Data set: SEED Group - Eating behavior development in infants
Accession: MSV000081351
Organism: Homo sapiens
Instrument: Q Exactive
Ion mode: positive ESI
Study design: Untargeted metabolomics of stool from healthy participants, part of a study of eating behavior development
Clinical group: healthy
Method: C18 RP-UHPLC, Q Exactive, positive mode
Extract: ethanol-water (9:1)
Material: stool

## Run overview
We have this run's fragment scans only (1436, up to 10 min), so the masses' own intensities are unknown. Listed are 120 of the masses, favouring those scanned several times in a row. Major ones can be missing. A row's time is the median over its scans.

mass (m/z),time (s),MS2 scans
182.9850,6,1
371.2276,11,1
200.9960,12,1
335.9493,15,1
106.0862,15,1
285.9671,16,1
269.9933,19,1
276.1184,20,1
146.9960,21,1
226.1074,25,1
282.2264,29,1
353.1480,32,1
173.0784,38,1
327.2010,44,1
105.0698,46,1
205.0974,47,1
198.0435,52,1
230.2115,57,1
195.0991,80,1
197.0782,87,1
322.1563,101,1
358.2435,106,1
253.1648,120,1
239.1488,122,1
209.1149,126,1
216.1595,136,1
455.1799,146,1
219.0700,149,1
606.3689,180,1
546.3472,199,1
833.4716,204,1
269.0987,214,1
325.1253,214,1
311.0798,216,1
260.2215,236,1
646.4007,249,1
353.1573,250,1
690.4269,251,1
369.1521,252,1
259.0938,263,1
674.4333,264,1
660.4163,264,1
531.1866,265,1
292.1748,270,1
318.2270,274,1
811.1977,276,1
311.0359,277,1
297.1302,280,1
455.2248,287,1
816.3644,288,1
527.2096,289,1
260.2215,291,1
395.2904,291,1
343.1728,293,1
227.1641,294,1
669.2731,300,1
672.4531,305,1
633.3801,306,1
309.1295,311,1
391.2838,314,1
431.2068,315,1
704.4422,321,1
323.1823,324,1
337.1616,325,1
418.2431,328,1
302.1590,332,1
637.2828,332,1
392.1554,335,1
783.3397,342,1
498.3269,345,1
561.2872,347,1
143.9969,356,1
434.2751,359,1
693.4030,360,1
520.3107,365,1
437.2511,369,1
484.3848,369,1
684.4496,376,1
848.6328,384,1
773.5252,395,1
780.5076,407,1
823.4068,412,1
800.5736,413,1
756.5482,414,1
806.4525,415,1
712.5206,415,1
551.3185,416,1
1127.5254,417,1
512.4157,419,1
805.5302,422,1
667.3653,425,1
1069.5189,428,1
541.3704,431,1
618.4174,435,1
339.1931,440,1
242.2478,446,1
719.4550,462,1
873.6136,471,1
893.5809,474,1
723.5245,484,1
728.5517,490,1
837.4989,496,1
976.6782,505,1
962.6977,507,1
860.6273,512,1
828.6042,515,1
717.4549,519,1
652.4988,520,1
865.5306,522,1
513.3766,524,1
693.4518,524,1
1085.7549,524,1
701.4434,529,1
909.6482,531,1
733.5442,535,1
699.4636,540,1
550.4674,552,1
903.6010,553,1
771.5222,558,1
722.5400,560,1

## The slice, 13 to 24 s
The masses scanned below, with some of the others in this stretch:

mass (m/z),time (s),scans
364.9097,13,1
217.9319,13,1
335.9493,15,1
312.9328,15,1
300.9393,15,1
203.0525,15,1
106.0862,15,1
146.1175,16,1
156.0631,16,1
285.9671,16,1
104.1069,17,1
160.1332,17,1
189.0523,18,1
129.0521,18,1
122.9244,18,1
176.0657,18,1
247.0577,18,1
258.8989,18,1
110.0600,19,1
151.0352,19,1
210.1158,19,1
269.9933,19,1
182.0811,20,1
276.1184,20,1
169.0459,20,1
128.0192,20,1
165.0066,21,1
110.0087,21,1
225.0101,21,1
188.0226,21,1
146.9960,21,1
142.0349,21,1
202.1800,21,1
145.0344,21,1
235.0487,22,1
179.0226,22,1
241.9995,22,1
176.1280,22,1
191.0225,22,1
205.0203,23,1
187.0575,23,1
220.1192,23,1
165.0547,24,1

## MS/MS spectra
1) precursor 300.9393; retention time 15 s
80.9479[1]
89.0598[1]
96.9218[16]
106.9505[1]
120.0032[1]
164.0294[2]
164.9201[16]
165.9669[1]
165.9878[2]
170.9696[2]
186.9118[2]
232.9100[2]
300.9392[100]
Likely inorganic or metal-containing ion. (p = 0.80)

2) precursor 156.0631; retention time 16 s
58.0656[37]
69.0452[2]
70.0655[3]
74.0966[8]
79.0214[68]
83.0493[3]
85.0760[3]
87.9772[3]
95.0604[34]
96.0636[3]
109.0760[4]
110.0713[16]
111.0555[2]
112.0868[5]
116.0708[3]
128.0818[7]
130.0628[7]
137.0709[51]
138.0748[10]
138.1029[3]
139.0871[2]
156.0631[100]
The ion is C5H11NNaO3+. Another ion of the same compound would help confirm this.

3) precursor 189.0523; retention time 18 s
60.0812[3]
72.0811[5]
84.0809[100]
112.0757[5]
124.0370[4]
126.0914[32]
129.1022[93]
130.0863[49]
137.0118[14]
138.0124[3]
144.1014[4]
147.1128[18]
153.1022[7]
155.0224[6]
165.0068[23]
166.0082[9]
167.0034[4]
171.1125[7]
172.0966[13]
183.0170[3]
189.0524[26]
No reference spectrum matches. No confident formula. Small ions: 112.0757 C6H10NO+, 84.0809 C5H10N+.

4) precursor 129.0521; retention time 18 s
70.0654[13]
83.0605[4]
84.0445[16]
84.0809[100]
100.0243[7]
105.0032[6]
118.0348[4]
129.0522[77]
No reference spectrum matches. No confident formula. Small ions: 84.0445 C4H6NO+.

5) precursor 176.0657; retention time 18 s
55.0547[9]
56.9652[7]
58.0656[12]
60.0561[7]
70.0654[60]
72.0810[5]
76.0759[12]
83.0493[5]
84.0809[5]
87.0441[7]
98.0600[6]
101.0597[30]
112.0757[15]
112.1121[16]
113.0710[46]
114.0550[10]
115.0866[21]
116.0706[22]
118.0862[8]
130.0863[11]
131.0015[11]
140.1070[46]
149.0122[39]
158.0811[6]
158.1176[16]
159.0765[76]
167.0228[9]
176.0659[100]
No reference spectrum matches. No confident formula. Small ions: 113.0710 C5H9N2O+, 98.0600 C5H8NO+, 76.0759 C3H10NO+.

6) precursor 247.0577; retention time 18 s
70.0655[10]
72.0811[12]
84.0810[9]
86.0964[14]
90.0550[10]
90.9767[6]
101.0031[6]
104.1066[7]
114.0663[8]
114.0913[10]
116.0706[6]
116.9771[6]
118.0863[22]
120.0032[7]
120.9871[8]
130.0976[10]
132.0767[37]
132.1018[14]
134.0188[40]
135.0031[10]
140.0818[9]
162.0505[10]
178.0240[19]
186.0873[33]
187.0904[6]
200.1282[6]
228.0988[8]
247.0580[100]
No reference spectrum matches. No confident formula. Small ions: 140.0818 C6H10N3O+, 130.0976 C5H12N3O+, 118.0863 C5H12NO2+, 116.0706 C5H10NO2+, 114.0913 C6H12NO+, 114.0663 C4H8N3O+, 90.0550 C3H8NO2+, 86.0964 C5H12N+, 84.0810 C5H10N+, 72.0811 C4H10N+, 70.0655 C4H8N+.

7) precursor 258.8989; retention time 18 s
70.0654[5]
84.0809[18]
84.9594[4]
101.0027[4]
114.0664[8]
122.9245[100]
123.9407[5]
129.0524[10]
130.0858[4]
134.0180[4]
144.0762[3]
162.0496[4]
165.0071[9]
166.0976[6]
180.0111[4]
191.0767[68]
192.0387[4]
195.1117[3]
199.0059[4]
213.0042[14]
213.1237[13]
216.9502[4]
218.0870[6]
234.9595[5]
Likely inorganic or metal-containing ion. This scan alone may not settle the call. (p = 0.78)

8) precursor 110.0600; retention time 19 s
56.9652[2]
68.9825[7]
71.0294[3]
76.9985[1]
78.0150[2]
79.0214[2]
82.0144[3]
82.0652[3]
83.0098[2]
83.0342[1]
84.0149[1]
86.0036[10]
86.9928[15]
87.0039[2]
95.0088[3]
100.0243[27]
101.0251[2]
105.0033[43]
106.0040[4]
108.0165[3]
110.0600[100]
The ion is C6H8NO+. This scan alone may not settle the call.

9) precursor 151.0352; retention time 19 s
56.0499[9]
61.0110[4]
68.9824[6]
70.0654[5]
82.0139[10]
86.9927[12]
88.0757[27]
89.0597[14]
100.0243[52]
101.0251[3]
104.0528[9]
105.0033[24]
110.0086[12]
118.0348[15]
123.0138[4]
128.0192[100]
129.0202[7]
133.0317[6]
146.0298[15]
Likely magnesium adduct ion: MgC5H7N2O2+. (p = 0.79)

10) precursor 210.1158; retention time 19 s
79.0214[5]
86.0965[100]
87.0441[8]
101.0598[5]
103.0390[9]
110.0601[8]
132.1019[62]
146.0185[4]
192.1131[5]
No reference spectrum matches. Ranked ion formulas (unconfirmed): C8H20NO3S+ 0.76. If right, neutral C8H19NO3S, [M+H]+. Under C8H20NO3S+: fragment formulas: 132.1019 C6H14NO2+, 110.0601 C6H8NO+, 103.0390 C4H7O3+, 101.0598 C5H9O2+, 87.0441 C4H7O2+, 86.0965 C5H12N+, 79.0214 C2H7OS+.

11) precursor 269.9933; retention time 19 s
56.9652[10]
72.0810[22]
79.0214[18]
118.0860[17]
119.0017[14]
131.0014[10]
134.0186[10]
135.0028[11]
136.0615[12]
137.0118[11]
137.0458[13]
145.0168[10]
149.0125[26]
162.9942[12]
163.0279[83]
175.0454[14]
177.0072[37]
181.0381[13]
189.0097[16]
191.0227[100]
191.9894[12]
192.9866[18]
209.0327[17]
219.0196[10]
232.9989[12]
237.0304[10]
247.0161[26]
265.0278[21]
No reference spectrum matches. No confident formula.

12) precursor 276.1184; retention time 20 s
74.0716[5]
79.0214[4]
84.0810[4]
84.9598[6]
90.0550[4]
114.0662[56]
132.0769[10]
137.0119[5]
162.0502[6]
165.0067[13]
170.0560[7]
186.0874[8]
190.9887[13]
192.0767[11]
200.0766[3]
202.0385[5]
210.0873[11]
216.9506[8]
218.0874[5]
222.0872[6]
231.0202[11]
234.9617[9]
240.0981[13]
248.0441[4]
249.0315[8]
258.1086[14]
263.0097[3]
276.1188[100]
Best ion formula, uncertain: C10H18N3O6+. The call may need more than this one scan. (p = 0.63).
Fragment ions: m/z 84.0810 C5H10N+; m/z 90.0550 C3H8NO2+; m/z 114.0662 C4H8N3O+; m/z 132.0769 C4H10N3O2+; m/z 162.0502 C4H8N3O4+; m/z 170.0560 C6H8N3O3+; m/z 186.0874 C7H12N3O3+; m/z 192.0767 C9H10N3O2+; m/z 210.0873 C9H12N3O3+; m/z 222.0872 C10H12N3O3+; m/z 240.0981 C10H14N3O4+; m/z 258.1086 C10H16N3O5+; m/z 276.1188 C10H18N3O6+ (precursor)

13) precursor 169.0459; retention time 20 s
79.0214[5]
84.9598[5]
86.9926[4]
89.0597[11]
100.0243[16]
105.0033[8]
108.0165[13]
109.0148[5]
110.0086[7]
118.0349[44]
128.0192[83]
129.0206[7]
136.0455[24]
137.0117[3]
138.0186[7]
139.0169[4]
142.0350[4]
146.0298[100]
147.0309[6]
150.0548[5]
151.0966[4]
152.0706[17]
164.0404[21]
Likely magnesium adduct ion: MgC5H9N2O3+. (p = 0.93)

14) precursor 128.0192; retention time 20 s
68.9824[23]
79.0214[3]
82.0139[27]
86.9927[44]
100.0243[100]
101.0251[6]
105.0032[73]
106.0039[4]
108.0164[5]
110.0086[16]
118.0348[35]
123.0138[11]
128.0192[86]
Likely magnesium adduct ion: MgC3H6NO3+. (p = 0.73)

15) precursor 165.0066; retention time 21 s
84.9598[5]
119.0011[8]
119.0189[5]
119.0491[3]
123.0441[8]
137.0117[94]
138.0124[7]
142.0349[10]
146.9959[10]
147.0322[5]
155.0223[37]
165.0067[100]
Best ion formula, uncertain: C5H6KN2O2+. Possibly formed in the source. (p = 0.83).
Fragment ions: m/z 119.0011 C4H4KN2+; m/z 137.0117 C4H6KN2O+; m/z 146.9959 C5H4KN2O+; m/z 165.0067 C5H6KN2O2+ (precursor)

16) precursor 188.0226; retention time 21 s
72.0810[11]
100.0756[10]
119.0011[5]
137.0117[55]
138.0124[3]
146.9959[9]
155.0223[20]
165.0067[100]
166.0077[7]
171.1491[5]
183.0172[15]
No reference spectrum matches. No confident formula.

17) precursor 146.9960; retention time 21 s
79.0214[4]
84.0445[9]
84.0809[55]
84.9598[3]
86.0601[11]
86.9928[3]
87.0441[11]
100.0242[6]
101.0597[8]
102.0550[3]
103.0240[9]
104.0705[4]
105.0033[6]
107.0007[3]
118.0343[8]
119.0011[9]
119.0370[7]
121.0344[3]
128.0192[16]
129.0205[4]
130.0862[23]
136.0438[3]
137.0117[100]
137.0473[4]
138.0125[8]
Best ion formula, uncertain: C5H4KN2O+. Possibly formed in the source. Some main peaks are unassigned, so the spectrum may be mixed.

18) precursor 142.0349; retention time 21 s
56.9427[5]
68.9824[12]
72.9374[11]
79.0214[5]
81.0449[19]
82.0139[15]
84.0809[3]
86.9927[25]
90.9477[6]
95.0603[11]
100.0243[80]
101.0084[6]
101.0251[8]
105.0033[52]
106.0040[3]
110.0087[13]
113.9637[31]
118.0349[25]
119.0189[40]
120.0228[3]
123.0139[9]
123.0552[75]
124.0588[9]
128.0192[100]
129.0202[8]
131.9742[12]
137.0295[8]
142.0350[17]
Likely magnesium adduct ion: MgC4H8NO3+. (p = 0.57)

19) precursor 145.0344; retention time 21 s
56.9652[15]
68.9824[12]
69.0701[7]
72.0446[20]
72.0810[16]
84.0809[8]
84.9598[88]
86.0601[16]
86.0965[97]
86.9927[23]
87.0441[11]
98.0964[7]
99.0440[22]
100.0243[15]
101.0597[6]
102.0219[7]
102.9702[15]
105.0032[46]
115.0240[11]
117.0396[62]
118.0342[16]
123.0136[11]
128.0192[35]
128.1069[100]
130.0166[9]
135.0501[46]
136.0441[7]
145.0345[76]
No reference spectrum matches. No confident formula. Neutral losses: CO to 117.0396, CH2O to 115.0240.

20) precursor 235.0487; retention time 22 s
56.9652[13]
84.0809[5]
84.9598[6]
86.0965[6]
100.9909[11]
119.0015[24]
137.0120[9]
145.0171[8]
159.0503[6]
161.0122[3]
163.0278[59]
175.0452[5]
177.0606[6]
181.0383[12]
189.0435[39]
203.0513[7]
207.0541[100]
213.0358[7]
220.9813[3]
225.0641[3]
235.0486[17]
Likely metal adduct ion. (p = 0.90)

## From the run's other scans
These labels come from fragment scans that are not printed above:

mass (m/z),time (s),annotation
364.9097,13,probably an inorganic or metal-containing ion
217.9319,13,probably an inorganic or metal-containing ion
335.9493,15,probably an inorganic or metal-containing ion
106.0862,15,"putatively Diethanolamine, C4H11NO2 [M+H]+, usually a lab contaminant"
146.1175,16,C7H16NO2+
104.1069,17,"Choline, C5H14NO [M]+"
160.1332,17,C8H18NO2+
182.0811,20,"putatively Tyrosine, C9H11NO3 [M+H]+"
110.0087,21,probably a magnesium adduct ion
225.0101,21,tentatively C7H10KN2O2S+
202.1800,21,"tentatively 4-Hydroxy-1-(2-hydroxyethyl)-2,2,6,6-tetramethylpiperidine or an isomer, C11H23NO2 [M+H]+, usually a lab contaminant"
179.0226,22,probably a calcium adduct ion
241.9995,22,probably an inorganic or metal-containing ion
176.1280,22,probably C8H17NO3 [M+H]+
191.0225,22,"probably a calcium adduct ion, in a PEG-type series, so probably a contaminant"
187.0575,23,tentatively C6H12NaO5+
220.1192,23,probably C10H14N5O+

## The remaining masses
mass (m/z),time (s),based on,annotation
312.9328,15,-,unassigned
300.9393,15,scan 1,probably an inorganic or metal-containing ion
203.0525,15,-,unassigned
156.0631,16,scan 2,probably C5H11NNaO3+
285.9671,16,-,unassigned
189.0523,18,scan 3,unassigned
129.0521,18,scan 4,unassigned
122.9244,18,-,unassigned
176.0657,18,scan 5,unassigned
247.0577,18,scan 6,unassigned
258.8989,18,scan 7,probably an inorganic or metal-containing ion
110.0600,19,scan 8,probably C6H8NO+
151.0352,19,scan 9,probably a magnesium adduct ion
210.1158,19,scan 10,unassigned
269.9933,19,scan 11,unassigned
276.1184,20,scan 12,tentatively C10H18N3O6+
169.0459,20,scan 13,probably a magnesium adduct ion
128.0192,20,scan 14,probably a magnesium adduct ion
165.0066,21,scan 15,tentatively C5H6KN2O2+
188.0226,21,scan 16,unassigned
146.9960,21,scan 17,tentatively C5H4KN2O+ (the spectrum may be mixed)
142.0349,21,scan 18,probably a magnesium adduct ion
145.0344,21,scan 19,unassigned
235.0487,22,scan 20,"probably a metal adduct ion, in a PEG-type series, so probably a contaminant"
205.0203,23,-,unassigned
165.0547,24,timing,probably [M+H-NH3]+ of the molecule that gives 182.0811 (putatively Tyrosine)

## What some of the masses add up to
- At 20 s, 2 masses probably come from one molecule, putatively Tyrosine (C9H11NO3): 182.0811 [M+H]+ and 165.0547 [M+H-NH3]+.